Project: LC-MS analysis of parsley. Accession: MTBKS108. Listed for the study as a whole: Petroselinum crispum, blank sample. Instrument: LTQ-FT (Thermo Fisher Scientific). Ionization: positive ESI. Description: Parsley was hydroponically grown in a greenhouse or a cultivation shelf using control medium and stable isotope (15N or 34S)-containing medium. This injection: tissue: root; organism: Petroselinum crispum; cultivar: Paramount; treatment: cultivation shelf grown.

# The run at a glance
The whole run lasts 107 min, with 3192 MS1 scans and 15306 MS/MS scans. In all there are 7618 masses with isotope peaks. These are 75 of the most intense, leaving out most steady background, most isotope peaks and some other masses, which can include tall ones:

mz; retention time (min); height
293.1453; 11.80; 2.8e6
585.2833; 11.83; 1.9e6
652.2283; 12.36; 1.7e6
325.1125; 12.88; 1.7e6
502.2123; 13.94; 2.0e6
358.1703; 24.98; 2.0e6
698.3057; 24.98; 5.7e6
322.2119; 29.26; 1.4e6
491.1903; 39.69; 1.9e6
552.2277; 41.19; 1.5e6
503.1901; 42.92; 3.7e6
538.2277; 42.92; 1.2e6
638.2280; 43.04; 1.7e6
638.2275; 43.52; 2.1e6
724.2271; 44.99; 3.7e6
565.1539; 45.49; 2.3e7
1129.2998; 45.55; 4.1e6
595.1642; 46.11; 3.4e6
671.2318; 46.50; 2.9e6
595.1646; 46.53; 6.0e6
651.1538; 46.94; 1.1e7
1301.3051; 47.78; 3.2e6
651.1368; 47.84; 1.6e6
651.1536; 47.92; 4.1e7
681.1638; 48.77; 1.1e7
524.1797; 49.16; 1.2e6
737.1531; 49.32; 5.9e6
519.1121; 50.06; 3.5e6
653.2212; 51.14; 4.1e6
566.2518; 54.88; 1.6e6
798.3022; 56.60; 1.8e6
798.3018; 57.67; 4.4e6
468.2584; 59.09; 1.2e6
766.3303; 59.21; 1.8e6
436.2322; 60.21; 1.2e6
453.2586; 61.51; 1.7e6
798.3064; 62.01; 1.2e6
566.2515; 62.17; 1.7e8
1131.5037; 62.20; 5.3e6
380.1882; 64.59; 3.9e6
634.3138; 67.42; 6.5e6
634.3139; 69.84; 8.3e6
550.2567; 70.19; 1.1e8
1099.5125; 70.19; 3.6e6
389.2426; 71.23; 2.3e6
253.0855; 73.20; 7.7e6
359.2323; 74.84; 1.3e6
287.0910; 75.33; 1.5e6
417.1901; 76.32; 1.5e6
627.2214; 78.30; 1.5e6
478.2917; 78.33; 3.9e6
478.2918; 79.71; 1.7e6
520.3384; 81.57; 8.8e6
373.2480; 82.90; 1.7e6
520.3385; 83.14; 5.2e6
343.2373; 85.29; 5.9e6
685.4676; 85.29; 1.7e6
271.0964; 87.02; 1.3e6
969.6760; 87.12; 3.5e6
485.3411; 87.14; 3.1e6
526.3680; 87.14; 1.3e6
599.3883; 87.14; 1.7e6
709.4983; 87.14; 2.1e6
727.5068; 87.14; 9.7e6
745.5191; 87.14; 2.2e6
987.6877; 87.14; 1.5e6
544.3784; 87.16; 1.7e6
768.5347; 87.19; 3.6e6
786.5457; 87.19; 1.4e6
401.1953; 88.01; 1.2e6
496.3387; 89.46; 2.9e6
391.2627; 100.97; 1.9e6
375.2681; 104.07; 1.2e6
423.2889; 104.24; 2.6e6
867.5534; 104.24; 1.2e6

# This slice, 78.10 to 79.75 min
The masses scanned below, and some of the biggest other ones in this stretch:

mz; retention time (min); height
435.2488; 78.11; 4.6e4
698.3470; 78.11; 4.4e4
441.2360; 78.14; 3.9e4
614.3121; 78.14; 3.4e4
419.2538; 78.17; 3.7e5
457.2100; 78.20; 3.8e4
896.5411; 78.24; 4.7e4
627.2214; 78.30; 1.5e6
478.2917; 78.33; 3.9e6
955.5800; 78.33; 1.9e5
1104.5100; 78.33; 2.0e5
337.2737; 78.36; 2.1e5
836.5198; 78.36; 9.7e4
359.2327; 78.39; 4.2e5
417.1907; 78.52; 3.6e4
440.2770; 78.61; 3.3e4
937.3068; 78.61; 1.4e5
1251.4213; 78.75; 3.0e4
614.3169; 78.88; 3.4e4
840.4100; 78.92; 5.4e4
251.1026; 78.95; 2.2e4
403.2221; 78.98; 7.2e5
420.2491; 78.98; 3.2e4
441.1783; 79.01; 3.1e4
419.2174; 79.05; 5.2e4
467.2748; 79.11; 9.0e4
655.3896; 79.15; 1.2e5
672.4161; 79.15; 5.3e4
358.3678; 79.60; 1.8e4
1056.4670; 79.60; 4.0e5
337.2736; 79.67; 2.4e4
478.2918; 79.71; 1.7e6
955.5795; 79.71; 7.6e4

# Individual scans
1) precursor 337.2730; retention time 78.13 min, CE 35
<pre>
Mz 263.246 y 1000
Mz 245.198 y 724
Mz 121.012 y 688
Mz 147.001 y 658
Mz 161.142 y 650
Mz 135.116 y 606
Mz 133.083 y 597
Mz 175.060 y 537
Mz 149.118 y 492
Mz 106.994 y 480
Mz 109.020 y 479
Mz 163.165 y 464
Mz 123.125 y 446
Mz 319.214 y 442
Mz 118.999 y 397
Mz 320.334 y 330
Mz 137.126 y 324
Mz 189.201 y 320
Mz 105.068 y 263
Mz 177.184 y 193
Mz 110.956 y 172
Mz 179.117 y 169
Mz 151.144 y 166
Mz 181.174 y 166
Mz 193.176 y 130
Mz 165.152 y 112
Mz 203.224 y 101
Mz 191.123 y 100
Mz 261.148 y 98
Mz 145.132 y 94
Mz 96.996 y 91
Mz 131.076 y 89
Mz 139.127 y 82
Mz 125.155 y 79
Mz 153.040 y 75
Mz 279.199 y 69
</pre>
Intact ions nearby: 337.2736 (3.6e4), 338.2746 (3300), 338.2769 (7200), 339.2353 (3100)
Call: Tentative composition C21H37O3+. This scan alone may not settle the call. Some main peaks are unassigned, so the spectrum may be mixed.

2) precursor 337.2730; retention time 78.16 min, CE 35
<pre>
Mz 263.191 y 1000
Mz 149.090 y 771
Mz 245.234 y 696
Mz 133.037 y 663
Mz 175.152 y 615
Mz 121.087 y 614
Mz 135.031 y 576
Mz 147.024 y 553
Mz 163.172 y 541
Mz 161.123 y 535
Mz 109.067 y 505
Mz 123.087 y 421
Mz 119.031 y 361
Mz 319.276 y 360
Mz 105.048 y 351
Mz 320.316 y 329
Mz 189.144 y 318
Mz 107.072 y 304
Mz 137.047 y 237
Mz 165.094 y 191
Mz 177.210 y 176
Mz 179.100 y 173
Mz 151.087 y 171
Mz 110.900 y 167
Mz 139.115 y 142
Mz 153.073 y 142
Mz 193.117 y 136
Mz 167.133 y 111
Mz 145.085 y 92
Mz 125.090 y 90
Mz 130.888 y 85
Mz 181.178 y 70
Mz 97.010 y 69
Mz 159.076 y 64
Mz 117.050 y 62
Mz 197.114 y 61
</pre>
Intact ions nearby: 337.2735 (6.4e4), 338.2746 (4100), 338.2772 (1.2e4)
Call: Tentative composition C21H37O3+. This scan alone may not settle the call. Some main peaks are unassigned, so the spectrum may be mixed.

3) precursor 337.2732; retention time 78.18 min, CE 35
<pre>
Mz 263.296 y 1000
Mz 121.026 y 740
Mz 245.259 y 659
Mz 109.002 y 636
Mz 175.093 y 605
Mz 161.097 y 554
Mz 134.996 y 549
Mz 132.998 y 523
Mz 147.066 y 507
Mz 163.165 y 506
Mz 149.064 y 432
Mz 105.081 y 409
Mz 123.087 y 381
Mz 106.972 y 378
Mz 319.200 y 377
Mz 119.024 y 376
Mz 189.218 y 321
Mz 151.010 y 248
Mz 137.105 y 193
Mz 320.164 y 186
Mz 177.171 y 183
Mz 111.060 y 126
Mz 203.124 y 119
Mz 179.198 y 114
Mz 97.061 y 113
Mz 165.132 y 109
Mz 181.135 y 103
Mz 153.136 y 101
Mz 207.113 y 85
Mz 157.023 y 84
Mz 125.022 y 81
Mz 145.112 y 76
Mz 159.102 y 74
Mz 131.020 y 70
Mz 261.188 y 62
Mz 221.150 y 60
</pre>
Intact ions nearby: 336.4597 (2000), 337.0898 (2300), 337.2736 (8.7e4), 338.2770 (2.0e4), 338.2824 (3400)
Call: Tentative composition C21H37O3+. This scan alone may not settle the call. Some main peaks are unassigned, so the spectrum may be mixed.

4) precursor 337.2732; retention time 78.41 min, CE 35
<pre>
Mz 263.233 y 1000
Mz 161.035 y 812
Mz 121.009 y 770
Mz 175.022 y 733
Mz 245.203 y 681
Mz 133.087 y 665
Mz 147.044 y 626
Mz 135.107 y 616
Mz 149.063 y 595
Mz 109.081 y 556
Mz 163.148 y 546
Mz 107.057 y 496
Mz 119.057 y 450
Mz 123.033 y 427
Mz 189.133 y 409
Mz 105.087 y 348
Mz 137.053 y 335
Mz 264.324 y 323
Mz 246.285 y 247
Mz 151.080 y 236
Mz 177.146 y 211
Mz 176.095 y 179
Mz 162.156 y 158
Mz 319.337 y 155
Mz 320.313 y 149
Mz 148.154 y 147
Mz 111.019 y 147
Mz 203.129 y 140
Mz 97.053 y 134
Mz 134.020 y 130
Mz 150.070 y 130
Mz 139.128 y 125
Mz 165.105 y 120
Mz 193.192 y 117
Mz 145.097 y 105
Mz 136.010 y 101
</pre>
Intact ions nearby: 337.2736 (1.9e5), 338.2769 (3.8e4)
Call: Fragments with one fitting formula: 163.148 C12H19+, 111.019 C4H3N2O2+.

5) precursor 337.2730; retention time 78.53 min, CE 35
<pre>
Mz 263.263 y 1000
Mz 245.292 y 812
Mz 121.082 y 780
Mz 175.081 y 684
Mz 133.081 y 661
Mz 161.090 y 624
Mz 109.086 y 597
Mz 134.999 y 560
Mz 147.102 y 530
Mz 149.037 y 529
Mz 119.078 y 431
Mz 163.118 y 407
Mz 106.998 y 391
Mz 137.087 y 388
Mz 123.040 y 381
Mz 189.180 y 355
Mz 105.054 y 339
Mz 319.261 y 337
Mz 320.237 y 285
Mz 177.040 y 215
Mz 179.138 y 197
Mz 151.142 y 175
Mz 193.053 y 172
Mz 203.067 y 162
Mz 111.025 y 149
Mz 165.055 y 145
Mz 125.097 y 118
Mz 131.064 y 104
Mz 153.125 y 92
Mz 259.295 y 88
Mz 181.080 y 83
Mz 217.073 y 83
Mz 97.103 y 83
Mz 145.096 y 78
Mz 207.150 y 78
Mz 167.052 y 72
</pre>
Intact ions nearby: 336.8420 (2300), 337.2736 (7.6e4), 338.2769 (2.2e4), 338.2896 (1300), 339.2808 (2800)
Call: Fragments with one fitting formula: 147.102 C7H15O3+, 105.054 C4H9O3+.

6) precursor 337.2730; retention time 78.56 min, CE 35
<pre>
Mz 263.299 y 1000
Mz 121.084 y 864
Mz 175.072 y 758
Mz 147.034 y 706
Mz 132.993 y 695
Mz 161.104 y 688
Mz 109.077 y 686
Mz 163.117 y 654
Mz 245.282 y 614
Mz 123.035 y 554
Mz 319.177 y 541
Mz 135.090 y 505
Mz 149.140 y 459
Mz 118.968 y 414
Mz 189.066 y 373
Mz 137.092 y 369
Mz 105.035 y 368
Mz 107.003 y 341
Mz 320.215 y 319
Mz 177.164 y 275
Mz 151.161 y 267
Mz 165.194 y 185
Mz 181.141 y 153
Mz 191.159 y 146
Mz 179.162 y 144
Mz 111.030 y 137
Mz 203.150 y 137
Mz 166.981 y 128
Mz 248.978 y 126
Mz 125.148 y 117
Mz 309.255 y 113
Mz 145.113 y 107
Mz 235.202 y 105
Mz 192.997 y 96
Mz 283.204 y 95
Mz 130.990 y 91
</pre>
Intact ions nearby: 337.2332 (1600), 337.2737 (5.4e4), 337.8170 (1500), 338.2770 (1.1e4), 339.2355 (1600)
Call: Fragments with one fitting formula: 149.140 C5H17N4O+, 109.077 C6H9N2+.

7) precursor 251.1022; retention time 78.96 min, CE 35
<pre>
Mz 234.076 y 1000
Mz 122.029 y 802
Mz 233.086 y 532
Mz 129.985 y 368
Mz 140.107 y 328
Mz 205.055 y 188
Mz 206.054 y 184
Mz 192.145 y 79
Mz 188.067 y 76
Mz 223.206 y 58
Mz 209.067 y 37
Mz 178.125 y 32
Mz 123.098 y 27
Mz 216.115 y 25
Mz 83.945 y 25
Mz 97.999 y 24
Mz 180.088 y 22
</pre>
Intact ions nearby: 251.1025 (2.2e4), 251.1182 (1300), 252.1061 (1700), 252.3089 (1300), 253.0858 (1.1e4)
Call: Neutral losses: NH3 to 234.076. Fragments with one fitting formula: 140.107 C8H14NO+.

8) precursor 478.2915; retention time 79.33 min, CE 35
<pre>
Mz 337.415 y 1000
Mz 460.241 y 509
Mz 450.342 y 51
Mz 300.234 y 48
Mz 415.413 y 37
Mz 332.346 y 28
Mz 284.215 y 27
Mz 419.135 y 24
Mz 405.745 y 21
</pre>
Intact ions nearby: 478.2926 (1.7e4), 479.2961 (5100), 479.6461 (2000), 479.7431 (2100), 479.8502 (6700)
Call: Tentative composition C23H45NO7P+. This scan alone may not settle the call. Some main peaks are unassigned, so the spectrum may be mixed.

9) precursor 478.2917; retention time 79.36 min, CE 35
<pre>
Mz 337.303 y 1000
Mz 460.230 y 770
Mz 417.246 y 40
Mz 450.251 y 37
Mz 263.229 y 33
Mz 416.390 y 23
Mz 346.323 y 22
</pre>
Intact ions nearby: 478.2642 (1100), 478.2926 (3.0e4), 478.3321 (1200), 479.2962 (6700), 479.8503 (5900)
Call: Tentative composition C23H45NO7P+. This scan alone may not settle the call. (p = 0.74)

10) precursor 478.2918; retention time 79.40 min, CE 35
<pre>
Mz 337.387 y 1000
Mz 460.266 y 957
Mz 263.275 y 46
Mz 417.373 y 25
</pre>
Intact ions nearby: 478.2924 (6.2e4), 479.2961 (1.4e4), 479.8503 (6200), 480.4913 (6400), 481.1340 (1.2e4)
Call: Tentative composition C23H45NO7P+. This scan alone may not settle the call. Some main peaks are unassigned, so the spectrum may be mixed.

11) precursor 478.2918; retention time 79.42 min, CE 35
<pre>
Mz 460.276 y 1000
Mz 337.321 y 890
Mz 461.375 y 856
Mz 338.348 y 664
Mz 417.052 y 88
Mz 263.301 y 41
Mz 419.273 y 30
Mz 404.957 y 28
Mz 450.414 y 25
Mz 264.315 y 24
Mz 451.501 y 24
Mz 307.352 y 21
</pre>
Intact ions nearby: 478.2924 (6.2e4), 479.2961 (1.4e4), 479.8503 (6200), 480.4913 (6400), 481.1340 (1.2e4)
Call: Tentative composition C23H45NO7P+. This scan alone may not settle the call.

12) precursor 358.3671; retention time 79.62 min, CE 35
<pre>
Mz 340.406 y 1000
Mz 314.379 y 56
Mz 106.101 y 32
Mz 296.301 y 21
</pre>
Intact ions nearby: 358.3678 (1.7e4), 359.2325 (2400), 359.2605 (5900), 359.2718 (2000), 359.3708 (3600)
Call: Tentative composition C22H48NO2+. Some main peaks are unassigned, so the spectrum may be mixed.

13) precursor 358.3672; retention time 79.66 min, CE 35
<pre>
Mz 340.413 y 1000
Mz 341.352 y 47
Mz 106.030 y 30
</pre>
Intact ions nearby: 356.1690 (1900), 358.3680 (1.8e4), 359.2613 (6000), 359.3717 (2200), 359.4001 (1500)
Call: Ion formula C22H48NO2+; adduct and structure open. This scan alone may not settle the call. Some main peaks are unassigned, so the spectrum may be mixed.

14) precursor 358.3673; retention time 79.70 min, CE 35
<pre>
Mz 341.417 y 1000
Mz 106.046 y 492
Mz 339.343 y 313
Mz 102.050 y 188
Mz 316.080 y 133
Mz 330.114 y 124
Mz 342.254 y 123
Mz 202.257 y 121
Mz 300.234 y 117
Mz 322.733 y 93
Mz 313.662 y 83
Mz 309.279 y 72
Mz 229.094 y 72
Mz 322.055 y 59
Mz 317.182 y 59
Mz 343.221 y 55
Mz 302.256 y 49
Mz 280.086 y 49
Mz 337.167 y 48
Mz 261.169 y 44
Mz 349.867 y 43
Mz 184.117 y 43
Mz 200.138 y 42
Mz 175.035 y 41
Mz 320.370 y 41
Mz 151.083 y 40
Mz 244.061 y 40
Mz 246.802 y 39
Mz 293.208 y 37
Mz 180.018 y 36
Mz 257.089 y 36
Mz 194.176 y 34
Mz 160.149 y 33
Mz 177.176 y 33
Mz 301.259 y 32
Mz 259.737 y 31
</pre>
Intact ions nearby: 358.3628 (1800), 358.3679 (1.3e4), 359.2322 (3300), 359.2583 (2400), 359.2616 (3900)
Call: Tentative composition C22H48NO2+. This scan alone may not settle the call. Some main peaks are unassigned, so the spectrum may be mixed.

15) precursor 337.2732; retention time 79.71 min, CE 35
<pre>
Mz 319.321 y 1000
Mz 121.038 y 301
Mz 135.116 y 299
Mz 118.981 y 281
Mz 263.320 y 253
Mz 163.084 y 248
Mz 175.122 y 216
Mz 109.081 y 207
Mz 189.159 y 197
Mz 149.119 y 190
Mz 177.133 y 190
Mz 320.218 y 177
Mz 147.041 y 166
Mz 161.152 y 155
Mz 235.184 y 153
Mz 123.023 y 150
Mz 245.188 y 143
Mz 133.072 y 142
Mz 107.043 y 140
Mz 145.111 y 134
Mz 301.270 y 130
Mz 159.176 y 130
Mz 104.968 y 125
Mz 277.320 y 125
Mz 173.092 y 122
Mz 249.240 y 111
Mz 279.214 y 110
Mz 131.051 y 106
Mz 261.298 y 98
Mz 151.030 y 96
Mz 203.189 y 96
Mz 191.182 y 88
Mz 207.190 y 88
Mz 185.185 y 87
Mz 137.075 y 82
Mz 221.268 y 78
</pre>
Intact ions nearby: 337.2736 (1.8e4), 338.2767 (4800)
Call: Not annotated.

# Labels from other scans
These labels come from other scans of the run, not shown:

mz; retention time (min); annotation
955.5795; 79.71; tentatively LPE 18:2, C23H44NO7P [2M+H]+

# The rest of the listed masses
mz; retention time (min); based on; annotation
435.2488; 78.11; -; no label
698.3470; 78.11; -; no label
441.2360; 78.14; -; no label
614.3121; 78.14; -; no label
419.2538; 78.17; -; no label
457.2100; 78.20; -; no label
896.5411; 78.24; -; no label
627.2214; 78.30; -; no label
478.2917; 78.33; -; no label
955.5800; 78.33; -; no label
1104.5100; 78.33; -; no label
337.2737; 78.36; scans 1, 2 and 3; tentatively C21H37O3+ (the spectrum may be mixed)
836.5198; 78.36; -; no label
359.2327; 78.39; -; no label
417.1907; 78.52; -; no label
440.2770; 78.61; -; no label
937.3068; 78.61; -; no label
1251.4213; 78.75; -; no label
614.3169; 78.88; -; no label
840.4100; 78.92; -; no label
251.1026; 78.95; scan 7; no label
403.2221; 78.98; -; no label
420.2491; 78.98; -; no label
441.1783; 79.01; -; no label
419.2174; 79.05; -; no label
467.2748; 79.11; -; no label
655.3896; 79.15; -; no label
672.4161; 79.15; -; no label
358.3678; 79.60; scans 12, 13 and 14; tentatively C22H48NO2+ (the spectrum may be mixed)
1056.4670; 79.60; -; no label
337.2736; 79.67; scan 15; no label
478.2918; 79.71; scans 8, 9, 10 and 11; tentatively C23H45NO7P+ (the spectrum may be mixed)